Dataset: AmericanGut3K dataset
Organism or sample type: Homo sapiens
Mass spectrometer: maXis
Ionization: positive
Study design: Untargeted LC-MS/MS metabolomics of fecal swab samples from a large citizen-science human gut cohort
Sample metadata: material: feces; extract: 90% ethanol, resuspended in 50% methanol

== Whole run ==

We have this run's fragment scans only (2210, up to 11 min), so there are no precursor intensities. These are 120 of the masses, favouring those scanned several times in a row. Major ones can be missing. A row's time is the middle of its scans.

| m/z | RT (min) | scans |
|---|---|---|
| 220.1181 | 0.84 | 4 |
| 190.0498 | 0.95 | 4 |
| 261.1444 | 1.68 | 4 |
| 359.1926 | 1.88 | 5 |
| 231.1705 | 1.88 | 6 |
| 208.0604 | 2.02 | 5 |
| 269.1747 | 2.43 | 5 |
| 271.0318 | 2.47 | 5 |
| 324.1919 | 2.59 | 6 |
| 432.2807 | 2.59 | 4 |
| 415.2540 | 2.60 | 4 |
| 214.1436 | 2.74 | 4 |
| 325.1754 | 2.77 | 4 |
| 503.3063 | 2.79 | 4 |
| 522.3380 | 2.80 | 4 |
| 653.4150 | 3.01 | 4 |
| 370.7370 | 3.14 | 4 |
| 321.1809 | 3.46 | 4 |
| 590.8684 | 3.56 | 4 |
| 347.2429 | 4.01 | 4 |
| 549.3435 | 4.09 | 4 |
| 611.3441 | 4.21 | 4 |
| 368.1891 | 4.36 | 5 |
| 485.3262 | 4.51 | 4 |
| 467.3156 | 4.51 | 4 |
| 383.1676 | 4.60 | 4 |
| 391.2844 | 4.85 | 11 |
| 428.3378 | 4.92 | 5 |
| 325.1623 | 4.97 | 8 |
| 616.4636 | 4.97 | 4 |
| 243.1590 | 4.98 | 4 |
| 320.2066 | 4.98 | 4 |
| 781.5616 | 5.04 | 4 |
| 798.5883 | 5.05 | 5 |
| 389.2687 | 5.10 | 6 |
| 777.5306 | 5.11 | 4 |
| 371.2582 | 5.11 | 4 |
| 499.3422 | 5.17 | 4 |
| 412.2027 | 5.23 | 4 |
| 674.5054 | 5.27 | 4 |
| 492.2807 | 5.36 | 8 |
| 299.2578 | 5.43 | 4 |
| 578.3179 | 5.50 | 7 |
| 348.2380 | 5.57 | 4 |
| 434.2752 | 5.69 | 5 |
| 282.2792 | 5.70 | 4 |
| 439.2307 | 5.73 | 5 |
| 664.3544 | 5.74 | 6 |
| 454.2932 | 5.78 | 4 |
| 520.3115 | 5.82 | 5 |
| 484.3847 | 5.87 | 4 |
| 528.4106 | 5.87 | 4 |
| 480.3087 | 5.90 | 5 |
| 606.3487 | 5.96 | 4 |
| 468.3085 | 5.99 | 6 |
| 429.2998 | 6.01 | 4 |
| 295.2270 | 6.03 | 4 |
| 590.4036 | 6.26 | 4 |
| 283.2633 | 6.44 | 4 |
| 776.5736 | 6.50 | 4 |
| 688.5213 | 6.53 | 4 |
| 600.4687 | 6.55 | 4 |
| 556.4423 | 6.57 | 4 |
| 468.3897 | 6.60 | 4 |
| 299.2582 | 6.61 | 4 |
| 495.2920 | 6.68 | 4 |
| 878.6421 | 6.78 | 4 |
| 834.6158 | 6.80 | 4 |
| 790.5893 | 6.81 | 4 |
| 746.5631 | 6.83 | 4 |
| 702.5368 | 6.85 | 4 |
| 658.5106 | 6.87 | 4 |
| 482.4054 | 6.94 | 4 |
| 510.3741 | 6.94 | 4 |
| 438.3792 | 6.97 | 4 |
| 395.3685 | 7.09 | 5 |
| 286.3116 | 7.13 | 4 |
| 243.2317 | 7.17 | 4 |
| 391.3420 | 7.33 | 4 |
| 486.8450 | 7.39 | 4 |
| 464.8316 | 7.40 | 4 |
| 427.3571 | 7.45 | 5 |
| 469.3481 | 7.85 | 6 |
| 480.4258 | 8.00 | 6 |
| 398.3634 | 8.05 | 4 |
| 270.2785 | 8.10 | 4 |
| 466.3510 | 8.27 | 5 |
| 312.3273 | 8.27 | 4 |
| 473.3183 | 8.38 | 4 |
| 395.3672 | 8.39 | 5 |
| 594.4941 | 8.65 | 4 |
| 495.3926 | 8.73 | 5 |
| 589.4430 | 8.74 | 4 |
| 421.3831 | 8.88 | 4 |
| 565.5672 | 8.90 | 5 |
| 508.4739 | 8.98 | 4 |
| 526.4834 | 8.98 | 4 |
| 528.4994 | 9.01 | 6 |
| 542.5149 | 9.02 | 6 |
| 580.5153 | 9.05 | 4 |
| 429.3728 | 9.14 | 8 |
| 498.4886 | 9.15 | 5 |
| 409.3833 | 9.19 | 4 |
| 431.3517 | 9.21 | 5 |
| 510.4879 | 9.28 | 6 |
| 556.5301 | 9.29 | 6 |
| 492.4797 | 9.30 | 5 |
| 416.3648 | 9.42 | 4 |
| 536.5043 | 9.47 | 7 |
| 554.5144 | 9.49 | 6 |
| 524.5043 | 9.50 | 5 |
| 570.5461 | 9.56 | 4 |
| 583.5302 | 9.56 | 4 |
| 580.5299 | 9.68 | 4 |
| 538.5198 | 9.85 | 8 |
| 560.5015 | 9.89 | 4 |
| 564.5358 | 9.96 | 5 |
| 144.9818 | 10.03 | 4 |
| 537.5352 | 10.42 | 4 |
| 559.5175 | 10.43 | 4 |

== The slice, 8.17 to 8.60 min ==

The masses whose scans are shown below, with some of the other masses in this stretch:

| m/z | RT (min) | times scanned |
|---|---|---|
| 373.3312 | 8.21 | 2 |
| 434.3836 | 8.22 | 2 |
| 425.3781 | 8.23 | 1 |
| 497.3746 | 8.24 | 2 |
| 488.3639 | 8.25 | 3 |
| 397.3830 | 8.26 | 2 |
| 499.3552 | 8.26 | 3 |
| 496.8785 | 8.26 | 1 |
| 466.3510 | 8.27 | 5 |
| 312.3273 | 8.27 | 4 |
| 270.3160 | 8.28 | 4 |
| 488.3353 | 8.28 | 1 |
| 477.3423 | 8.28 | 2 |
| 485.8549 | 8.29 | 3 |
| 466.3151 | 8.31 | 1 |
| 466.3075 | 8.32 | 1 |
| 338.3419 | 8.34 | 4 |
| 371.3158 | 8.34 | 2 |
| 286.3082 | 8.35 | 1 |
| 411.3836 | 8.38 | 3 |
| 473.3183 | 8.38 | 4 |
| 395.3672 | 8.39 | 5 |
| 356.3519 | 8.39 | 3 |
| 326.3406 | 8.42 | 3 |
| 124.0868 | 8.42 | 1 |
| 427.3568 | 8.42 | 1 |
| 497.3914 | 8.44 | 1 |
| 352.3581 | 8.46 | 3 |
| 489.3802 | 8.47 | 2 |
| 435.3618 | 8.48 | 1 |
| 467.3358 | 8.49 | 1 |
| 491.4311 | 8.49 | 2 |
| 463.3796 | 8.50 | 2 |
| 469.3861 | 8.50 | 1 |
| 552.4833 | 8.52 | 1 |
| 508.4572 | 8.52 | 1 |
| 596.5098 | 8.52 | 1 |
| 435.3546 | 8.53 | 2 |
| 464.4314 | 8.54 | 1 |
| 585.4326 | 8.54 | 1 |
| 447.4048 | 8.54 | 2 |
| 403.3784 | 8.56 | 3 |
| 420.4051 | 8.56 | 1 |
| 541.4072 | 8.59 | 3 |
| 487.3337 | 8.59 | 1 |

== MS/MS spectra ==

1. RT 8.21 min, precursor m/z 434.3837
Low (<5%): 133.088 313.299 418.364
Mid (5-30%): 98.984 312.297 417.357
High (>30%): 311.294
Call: Ion formula C24H52NO5+; adduct and structure open. Some main peaks are unassigned, so the spectrum may be mixed.

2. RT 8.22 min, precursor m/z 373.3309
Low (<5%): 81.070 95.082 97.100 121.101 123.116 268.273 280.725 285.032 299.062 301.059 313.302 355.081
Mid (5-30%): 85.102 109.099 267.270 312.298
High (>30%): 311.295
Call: Ion formula C22H45O4+; adduct and structure open. A better scan would help confirm this.

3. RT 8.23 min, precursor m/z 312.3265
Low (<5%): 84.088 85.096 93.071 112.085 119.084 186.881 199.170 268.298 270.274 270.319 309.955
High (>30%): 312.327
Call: Ion formula C20H42NO+; adduct and structure open. A better scan would help confirm this.

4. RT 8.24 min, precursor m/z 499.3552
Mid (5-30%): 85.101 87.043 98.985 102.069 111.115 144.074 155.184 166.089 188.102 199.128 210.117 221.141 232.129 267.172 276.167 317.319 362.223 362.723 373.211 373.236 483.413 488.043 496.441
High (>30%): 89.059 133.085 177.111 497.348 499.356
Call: By mass alone: 133.085 C6H13O3+, 85.101 C6H13+. Possible markers: 133.085 (polyethylene glycol unit).

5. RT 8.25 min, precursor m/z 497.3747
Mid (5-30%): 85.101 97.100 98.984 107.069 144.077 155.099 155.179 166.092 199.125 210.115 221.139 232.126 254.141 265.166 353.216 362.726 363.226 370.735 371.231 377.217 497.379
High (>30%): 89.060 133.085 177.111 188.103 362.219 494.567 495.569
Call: By mass alone: 155.179 C11H23+, 89.060 C4H9O2+, 85.101 C6H13+. Possible markers: 89.060 (polyethylene glycol unit).

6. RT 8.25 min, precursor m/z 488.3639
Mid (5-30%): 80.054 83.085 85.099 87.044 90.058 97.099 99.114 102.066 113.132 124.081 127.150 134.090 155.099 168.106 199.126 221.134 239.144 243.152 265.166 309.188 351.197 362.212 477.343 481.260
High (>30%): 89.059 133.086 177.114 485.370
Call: By mass alone: 133.086 C6H13O3+, 113.132 C8H17+, 102.066 C3H8N3O+, 89.059 C4H9O2+, 87.044 C4H7O2+, 83.085 C6H11+. Possible markers: 133.086 (polyethylene glycol unit), 89.059 (polyethylene glycol unit).

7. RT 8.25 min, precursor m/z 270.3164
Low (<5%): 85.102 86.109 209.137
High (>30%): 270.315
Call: Ion formula C18H40N+; adduct and structure open. Class: Organonitrogen compounds. A better scan would help confirm this.
Peak assignments:
  270.315 C18H40N+ precursor
  85.102 C6H13+ (loss of C12H27N)

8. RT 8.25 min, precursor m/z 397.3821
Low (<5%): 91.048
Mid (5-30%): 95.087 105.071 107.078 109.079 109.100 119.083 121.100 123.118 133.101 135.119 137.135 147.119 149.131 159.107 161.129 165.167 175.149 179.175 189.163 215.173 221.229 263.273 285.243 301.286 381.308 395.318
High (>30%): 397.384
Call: Best ion formula, uncertain: C29H49+.

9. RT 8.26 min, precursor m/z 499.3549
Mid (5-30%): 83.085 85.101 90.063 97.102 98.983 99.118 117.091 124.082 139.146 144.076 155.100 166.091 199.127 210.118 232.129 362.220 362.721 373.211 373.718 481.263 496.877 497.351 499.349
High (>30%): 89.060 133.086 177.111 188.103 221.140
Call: By mass alone: 144.076 C5H10N3O2+, 133.086 C6H13O3+, 117.091 C6H13O2+, 89.060 C4H9O2+, 85.101 C6H13+, 83.085 C6H11+. Possible markers: 133.086 (polyethylene glycol unit), 89.060 (polyethylene glycol unit).

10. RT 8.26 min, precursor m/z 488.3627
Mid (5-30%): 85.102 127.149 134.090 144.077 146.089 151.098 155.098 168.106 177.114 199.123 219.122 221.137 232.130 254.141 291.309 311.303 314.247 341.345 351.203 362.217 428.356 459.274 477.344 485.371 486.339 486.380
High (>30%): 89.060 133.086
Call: By mass alone: 133.086 C6H13O3+, 89.060 C4H9O2+. Possible markers: 133.086 (polyethylene glycol unit), 89.060 (polyethylene glycol unit).

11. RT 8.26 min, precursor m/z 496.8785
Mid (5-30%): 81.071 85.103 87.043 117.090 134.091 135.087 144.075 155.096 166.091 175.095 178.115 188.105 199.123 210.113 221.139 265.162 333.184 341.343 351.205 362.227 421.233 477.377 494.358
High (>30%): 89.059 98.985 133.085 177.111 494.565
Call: By mass alone: 133.085 C6H13O3+, 89.059 C4H9O2+. Possible markers: 133.085 (polyethylene glycol unit), 89.059 (polyethylene glycol unit).

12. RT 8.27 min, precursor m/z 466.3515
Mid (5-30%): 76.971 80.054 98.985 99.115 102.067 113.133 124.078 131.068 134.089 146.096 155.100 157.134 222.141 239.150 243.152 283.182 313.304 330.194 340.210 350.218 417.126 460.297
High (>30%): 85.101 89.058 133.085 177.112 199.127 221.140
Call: Best ion formula, uncertain: C27H48NO5+. A better scan would help confirm this.
Peak assignments:
  146.096 C10H12N+
  113.133 C8H17+
  85.101 C6H13+

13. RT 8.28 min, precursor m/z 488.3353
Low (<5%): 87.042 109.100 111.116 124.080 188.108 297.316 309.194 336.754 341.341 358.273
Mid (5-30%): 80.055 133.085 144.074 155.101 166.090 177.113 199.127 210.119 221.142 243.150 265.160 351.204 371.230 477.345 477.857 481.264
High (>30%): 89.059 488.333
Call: Best ion formula, uncertain: C27H47NNaO5+. This ion alone may not settle the call.

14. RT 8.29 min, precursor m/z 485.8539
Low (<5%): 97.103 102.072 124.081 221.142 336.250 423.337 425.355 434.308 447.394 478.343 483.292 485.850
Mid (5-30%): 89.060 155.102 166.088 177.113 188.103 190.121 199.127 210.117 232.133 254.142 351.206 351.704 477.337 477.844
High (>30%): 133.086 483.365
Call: By mass alone: 133.086 C6H13O3+, 89.060 C4H9O2+. Possible markers: 133.086 (polyethylene glycol unit), 89.060 (polyethylene glycol unit).

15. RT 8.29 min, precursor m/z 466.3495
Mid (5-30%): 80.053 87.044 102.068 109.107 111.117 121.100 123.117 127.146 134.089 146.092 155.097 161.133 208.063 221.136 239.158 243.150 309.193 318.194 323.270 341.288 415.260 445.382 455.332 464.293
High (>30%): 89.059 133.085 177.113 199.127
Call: By mass alone: 146.092 C5H12N3O2+, 89.059 C4H9O2+. Possible markers: 89.059 (polyethylene glycol unit).

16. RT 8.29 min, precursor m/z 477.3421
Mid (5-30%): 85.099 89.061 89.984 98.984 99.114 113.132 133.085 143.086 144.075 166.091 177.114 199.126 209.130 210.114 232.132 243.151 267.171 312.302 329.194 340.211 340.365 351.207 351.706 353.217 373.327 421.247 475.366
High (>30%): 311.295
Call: Best ion formula, uncertain: C25H49O8+.

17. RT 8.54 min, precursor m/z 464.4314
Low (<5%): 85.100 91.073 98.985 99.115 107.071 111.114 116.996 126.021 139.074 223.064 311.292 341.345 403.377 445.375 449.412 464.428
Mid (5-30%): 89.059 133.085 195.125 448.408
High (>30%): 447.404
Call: Likely formula C26H54O5 ([M+NH4]+, ion C26H58NO5+). A better scan would help confirm this.
Structure candidates for C26H54O5 [M+NH4]+, most likely first:
  2-[2-[2-(2-octadecoxyethoxy)ethoxy]ethoxy]ethanol, CCCCCCCCCCCCCCCCCCOCCOCCOCCOCCO, p=0.24
  none of these, p=0.76
Peak assignments:
  464.428 C26H58NO5+ precursor
  447.404 C26H55O5+ (loss of NH3)
  403.377 C24H51O4+ (loss of C2H7NO)

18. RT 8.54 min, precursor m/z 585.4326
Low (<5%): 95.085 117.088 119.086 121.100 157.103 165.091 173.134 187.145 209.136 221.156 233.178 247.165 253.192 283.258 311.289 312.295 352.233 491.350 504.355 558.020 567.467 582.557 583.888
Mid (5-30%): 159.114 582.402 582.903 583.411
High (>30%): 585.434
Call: By mass alone: 121.100 C9H13+, 95.085 C7H11+.

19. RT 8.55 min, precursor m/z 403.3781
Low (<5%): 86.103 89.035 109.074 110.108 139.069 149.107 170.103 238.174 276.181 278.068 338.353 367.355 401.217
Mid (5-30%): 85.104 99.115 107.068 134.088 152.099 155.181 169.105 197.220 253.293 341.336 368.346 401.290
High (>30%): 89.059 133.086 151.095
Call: Likely formula C24H50O4 ([M+H]+, ion C24H51O4+). A better scan would help confirm this.
Structure candidates for C24H50O4 [M+H]+, most likely first:
  2-[2-(2-octadecoxyethoxy)ethoxy]ethanol, CCCCCCCCCCCCCCCCCCOCCOCCOCCO, p=0.39
  1-[2-[2-(2-nonoxyethoxy)ethoxy]ethoxy]nonane, CCCCCCCCCOCCOCCOCCOCCCCCCCCC, p=0.03
  none of these, p=0.58
Peak assignments:
  151.095 C6H15O4+

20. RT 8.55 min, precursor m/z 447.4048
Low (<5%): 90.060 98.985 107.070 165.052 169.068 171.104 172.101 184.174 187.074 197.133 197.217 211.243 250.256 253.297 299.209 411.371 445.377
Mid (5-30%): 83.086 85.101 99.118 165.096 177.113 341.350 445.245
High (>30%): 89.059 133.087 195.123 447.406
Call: Comes out with scan 17, and the two masses fit one molecule, C26H54O5, as [M+NH4]+ there and [M+H]+ here. Without that clue: By mass alone: 107.070 C4H11O3+, 89.059 C4H9O2+, 85.101 C6H13+. Possible markers: 89.059 (polyethylene glycol unit).

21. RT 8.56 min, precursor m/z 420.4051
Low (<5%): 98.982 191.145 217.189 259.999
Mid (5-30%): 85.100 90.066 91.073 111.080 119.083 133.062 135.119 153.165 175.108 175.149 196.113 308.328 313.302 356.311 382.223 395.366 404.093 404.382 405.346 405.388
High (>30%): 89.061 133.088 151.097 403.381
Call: Elutes with scan 19, and together they fit one molecule, C24H50O4, as [M+H]+ there and [M+NH4]+ here. The ion is then C24H54NO4+.

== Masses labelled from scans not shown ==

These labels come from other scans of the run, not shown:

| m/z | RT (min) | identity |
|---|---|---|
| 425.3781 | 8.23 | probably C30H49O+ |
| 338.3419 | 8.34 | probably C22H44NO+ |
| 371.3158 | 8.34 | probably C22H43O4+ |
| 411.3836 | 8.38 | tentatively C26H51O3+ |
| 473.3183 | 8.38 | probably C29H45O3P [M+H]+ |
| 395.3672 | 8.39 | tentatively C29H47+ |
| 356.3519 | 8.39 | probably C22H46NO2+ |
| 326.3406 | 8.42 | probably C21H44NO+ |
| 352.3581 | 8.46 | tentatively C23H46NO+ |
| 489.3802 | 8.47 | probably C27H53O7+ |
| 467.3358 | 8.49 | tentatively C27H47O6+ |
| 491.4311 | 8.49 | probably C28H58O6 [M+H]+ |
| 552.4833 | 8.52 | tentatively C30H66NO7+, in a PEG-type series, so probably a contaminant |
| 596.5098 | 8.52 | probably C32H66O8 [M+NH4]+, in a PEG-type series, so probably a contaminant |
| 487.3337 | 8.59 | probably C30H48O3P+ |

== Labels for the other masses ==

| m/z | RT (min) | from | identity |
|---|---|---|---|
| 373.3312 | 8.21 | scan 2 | probably C22H45O4+ |
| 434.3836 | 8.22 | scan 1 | probably C24H52NO5+ (the spectrum may be mixed) |
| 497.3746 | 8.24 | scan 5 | unknown |
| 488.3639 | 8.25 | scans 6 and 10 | unknown |
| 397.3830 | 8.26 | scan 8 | tentatively C29H49+ |
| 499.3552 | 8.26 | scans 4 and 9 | unknown |
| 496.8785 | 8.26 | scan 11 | unknown |
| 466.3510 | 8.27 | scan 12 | tentatively C27H48NO5+ |
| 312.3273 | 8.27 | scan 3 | probably C20H42NO+ |
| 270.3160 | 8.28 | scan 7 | probably C18H40N+ |
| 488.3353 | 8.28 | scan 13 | tentatively C27H47NNaO5+ |
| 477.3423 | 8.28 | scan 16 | tentatively C25H49O8+ |
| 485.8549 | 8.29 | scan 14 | unknown |
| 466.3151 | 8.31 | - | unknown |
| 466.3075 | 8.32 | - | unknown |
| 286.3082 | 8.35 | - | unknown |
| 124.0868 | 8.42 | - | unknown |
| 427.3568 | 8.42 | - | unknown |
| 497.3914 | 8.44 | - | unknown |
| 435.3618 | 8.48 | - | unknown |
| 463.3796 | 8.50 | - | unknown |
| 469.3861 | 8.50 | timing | probably [M+Na]+ of the molecule that gives 464.4314 (C26H54O5), in a PEG-type series, so probably a contaminant |
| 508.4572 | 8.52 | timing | probably [M+NH4]+ of the molecule that gives 491.4311 (C28H58O6) |
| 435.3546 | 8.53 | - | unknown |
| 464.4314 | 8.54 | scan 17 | probably C26H54O5 [M+NH4]+, in a PEG-type series, so probably a contaminant |
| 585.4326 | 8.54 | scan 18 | unknown |
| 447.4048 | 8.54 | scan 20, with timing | probably [M+H]+ of the molecule that gives 464.4314 (C26H54O5), in a PEG-type series, so probably a contaminant |
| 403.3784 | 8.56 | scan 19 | probably C24H50O4 [M+H]+ |
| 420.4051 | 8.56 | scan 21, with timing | probably [M+NH4]+ of the molecule that gives 403.3784 (C24H50O4) |
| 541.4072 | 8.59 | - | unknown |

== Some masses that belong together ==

- At 8.49 min, 2 masses probably come from one molecule, C28H58O6: 491.4311 [M+H]+ and 508.4572 [M+NH4]+.
- At 8.54 min, 3 masses probably come from one molecule, C26H54O5, in a PEG-type series, so probably a contaminant: 464.4314 [M+NH4]+, 447.4048 [M+H]+ and 469.3861 [M+Na]+.
- At 8.56 min, 2 masses probably come from one molecule, C24H50O4: 403.3784 [M+H]+ and 420.4051 [M+NH4]+.